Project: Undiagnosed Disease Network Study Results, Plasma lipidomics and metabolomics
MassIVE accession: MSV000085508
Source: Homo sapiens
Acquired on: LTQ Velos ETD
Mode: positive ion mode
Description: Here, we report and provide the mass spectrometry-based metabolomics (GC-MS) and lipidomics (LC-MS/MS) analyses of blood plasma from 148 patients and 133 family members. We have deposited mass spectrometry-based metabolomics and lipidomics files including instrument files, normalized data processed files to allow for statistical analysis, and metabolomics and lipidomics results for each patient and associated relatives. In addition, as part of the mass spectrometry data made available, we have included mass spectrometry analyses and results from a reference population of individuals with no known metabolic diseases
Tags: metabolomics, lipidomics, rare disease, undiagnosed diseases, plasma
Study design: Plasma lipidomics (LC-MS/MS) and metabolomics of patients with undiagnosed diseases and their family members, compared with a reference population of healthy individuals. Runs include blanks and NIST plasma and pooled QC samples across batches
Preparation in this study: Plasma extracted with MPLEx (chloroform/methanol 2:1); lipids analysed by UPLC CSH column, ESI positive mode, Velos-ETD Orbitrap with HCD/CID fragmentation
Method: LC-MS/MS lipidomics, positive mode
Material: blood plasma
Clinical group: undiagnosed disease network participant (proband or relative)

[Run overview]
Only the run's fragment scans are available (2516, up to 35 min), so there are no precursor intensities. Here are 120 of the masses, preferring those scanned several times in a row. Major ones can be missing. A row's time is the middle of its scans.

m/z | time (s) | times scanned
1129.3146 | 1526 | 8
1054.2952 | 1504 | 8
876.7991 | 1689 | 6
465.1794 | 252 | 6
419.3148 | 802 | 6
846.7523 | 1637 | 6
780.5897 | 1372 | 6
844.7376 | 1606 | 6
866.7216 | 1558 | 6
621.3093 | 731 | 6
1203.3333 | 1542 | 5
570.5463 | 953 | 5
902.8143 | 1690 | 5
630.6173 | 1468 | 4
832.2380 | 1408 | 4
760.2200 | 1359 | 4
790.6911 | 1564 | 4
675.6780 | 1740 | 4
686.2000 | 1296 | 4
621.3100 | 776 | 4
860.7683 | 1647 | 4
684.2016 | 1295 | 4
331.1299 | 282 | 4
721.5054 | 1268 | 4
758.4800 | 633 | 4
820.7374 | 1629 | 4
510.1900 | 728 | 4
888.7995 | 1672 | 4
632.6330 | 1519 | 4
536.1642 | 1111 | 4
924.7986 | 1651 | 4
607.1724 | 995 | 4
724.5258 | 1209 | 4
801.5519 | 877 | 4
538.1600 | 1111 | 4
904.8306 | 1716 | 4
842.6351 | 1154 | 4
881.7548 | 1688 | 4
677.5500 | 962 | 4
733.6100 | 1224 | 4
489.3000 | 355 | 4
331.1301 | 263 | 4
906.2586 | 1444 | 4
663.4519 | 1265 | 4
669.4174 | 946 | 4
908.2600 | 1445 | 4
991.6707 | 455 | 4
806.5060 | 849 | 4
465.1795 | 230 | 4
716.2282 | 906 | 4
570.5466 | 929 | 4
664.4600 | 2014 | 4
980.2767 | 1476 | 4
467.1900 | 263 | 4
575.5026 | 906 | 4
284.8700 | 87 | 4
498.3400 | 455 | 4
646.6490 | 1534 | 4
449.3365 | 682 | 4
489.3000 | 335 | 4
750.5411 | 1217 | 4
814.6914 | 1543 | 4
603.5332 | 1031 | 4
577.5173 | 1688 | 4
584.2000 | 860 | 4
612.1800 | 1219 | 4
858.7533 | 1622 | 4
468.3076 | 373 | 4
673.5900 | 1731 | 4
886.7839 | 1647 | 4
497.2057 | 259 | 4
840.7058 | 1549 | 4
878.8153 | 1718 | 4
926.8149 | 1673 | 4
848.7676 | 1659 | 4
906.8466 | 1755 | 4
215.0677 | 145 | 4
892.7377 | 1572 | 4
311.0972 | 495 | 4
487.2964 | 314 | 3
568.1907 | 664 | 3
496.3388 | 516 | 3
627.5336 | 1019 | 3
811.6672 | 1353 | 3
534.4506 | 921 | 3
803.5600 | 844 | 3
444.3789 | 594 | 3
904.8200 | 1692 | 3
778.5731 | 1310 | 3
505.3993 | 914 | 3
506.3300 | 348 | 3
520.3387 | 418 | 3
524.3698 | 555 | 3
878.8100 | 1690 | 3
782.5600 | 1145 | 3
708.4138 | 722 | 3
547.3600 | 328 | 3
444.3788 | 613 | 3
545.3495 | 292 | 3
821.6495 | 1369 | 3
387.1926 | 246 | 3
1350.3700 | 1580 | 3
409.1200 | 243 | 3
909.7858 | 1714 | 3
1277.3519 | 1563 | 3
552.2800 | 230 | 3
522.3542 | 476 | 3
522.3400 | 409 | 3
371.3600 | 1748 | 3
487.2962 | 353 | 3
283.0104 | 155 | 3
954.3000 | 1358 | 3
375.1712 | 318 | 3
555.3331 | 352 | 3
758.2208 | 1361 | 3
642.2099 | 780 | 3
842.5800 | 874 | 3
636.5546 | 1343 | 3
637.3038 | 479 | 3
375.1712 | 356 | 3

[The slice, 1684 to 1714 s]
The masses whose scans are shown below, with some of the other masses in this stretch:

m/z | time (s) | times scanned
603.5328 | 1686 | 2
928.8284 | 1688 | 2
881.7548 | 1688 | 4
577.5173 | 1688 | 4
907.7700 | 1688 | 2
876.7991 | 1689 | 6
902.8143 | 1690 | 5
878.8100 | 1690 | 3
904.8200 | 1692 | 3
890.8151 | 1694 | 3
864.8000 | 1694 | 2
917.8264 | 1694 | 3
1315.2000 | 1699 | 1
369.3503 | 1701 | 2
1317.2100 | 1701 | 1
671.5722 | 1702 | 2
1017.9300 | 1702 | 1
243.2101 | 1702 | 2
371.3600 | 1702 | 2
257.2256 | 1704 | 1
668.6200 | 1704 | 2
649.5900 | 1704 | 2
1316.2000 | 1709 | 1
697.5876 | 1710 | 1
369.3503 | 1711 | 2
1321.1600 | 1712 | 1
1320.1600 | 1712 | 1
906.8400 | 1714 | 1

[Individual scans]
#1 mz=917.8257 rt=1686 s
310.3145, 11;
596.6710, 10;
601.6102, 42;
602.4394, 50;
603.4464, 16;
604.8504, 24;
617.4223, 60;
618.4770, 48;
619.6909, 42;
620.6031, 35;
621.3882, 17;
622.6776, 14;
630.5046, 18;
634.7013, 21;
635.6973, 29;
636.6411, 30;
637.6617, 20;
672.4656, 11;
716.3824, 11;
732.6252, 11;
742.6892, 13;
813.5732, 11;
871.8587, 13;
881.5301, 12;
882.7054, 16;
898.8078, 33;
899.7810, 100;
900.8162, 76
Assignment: Best ion formula, uncertain: C57H109N2O6+. A better scan would help confirm this. Much of the strong signal is not assigned to this ion.

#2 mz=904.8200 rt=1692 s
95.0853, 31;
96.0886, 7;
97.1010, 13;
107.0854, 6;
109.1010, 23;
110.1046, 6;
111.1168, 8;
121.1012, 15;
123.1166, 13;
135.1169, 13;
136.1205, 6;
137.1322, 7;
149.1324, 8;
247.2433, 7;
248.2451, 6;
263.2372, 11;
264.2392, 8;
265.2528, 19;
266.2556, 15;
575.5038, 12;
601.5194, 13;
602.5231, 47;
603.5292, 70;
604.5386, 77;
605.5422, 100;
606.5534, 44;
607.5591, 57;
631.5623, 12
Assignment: Composition C57H108NO6+; not identified further. What was isolated is the M+2 isotope of that ion.

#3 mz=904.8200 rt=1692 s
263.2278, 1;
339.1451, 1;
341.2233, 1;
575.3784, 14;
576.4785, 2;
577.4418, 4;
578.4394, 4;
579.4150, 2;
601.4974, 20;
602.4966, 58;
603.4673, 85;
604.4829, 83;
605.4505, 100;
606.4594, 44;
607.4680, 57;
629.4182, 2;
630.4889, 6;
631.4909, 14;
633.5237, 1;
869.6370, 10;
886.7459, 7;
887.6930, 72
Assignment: Best ion formula, uncertain: C57H108NO6+. What was isolated is the M+2 isotope of that ion.

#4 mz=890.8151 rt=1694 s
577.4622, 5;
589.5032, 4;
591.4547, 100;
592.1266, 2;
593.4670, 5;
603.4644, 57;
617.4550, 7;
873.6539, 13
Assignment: Composition C56H108NO6+; not identified further. A better scan would help confirm this. Much of the strong signal is not assigned to this ion.

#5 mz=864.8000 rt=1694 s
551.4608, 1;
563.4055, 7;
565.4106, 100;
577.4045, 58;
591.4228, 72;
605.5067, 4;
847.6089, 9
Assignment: Best ion formula, uncertain: C54H106NO6+. Much of the strong signal is not assigned to this ion.

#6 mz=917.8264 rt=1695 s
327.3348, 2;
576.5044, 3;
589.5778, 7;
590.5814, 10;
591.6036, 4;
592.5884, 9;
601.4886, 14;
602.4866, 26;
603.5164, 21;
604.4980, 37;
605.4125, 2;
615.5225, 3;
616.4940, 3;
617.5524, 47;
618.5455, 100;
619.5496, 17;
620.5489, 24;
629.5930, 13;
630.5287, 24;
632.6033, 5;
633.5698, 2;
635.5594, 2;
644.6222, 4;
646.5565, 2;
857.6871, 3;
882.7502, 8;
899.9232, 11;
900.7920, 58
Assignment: Composition C57H109N2O6+; not identified further. Another ion of the same compound would help confirm this.

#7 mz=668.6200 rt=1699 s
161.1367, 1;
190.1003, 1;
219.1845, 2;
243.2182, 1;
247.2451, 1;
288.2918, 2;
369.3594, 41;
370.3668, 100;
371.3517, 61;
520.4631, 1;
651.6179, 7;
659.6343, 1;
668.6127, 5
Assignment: Best ion formula, uncertain: C41H82NO5+. A better scan would help confirm this. Estimated probability 0.73.

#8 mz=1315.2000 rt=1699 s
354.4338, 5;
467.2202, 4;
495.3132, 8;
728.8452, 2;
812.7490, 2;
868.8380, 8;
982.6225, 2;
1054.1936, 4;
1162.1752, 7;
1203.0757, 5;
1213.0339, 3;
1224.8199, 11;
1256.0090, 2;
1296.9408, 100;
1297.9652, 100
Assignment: Composition C90H156NO4+; not identified further. Another ion of the same compound would help confirm this. Much of the strong signal is not assigned to this ion.

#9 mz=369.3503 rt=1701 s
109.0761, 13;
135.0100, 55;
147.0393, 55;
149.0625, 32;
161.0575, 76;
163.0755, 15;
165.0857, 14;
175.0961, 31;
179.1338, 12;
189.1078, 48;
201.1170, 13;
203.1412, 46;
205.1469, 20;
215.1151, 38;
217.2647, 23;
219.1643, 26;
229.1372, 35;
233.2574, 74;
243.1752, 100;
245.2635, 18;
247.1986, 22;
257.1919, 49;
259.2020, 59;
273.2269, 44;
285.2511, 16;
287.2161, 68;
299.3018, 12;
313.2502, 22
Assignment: Composition C27H45+; not identified further. A better scan would help confirm this. Much of the strong signal is not assigned to this ion.

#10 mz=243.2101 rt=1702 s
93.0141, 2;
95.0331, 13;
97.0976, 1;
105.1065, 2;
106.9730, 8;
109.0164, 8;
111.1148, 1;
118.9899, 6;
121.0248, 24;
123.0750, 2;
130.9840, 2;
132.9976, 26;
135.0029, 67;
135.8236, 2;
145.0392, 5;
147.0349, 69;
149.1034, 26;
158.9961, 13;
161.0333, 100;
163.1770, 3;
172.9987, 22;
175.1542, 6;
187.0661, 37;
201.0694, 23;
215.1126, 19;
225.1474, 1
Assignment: Composition C18H27+; not identified further. A better scan would help confirm this. Much of the strong signal is not assigned to this ion.

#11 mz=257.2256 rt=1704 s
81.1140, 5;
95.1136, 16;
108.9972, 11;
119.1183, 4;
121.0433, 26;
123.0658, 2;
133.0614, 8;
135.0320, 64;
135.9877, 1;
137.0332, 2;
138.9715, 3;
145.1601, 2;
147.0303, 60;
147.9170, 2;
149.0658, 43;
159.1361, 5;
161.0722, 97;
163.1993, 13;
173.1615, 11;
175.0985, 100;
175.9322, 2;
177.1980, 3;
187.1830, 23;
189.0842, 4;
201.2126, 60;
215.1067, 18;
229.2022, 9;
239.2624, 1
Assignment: Composition C19H29+; not identified further. A better scan would help confirm this. Much of the strong signal is not assigned to this ion.

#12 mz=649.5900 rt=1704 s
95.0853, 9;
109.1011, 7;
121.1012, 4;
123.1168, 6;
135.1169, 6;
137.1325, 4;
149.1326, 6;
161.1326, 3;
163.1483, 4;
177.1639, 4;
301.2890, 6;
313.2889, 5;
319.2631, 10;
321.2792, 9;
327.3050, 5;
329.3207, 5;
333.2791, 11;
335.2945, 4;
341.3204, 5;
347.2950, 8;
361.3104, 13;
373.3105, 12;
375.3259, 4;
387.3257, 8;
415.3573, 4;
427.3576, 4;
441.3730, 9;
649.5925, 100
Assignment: Peaks explained: 373.3105 C25H41O2+, 361.3104 C24H41O2+, 333.2791 C22H37O2+. Best ion formula, uncertain: C45H77O2+. Estimated probability 0.77.

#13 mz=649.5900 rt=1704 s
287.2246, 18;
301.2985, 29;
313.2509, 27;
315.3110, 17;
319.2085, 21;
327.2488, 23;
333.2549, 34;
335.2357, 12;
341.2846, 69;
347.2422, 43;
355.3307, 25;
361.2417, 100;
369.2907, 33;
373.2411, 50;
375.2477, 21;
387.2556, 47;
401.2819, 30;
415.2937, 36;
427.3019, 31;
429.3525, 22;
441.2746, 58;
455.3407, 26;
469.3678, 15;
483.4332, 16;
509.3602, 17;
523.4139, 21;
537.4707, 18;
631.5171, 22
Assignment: Best ion formula, uncertain: C45H77O2+. A better scan would help confirm this. Much of the strong signal is not assigned to this ion.

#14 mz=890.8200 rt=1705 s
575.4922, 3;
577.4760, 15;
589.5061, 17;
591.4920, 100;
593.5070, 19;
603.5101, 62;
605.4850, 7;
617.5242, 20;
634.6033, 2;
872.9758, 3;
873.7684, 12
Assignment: Composition C56H108NO6+; not identified further. Much of the strong signal is not assigned to this ion.

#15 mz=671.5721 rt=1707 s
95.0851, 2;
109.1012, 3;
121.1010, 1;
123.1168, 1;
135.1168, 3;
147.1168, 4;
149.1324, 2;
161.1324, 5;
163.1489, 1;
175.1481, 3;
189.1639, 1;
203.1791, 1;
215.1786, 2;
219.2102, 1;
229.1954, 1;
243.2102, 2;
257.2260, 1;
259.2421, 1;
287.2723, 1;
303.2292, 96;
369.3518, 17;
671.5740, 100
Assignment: Fragments: 369.3518 C27H45+, 303.2292 C18H32NaO2+, 161.1324 C12H17+. [M+Na]+ of C45H76O2. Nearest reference: CE 18:2; the fit is partial. Double-bond position and branching are not determined.

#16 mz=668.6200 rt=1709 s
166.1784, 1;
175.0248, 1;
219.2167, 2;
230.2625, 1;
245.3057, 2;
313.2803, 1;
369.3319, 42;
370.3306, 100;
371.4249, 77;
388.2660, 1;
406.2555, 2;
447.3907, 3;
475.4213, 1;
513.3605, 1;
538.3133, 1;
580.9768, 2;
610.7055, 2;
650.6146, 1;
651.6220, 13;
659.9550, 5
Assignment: Best ion formula, uncertain: C41H82NO5+. A better scan would help confirm this.

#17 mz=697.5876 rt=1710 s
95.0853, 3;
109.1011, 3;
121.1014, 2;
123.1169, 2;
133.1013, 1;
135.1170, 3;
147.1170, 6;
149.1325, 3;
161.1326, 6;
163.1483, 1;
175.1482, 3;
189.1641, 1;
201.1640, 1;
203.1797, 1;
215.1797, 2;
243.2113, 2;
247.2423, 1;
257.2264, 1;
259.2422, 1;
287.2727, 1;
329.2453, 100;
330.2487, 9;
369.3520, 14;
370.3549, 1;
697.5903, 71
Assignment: Assigned ions: 369.3520 C27H45+, 329.2453 C20H34NaO2+, 161.1326 C12H17+, 147.1170 C11H15+. Likely formula C47H78O2 ([M+Na]+, ion C47H78NaO2+). Estimated probability 0.95. Likely class: Steroids and steroid derivatives.

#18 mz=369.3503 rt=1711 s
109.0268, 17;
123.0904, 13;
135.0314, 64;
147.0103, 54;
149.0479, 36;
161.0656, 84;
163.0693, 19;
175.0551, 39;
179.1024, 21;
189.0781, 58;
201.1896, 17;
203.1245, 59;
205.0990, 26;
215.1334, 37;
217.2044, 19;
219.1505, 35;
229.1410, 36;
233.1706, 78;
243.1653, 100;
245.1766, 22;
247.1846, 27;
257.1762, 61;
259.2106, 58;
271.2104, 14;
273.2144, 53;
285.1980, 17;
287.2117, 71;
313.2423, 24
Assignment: Composition C27H45+; not identified further. A better scan would help confirm this. Much of the strong signal is not assigned to this ion.

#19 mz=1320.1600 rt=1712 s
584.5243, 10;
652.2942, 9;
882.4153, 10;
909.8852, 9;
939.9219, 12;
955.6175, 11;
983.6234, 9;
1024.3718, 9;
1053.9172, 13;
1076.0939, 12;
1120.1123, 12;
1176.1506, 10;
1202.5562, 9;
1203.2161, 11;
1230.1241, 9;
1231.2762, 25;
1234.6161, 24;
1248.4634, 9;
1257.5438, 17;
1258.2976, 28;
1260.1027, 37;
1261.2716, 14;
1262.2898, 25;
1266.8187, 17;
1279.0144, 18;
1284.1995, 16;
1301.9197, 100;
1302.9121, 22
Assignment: Best ion formula, uncertain: C90H152NaO4+. Another ion of the same compound would help confirm this.

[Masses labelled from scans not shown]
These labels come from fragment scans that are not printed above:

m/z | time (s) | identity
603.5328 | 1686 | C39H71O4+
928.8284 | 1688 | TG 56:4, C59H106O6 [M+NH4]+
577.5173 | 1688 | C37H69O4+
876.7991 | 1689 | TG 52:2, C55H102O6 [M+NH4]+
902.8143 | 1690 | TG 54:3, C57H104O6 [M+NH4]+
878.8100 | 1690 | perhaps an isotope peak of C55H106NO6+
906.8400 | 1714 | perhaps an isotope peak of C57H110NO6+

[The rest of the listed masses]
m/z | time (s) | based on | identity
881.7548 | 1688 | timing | probably [M+Na]+ of the molecule that gives 876.7991 (TG 52:2)
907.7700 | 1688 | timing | probably [M+Na]+ of the molecule that gives 902.8143 (TG 54:3)
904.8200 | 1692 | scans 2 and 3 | perhaps an isotope peak of C57H108NO6+
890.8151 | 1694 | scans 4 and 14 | probably C56H108NO6+ (the spectrum may be mixed)
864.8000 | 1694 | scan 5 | tentatively C54H106NO6+ (the spectrum may be mixed)
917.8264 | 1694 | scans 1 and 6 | tentatively C57H109N2O6+ (the spectrum may be mixed)
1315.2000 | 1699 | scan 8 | probably C90H156NO4+ (the spectrum may be mixed)
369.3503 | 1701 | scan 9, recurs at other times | probably C27H45+ (the spectrum may be mixed) (perhaps background, or a peak's tail)
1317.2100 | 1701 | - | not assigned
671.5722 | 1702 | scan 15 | tentatively CE 18:2 or an isomer, C45H76O2 [M+Na]+
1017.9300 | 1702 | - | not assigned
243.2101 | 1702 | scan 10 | probably C18H27+ (the spectrum may be mixed)
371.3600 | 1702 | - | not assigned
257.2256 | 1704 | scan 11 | probably C19H29+ (the spectrum may be mixed)
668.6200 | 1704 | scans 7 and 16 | tentatively C41H82NO5+
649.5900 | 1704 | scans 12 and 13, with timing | probably [M+H]+ of the molecule that gives 671.5722 (tentatively CE 18:2 or an isomer)
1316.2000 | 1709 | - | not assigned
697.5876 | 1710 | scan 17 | probably C47H78O2 [M+Na]+
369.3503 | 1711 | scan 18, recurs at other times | probably C27H45+ (the spectrum may be mixed) (perhaps background, or a peak's tail)
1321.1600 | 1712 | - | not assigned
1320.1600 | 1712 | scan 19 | tentatively C90H152NaO4+

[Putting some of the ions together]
- At 1689 s, 2 masses probably come from one molecule, TG 52:2 (C55H102O6): 876.7991 [M+NH4]+ and 881.7548 [M+Na]+.
- At 1690 s, 2 masses probably come from one molecule, TG 54:3 (C57H104O6): 902.8143 [M+NH4]+ and 907.7700 [M+Na]+.
- At 1702 s, 2 masses probably come from one molecule, tentatively CE 18:2 or an isomer (C45H76O2): 671.5722 [M+Na]+ and 649.5900 [M+H]+.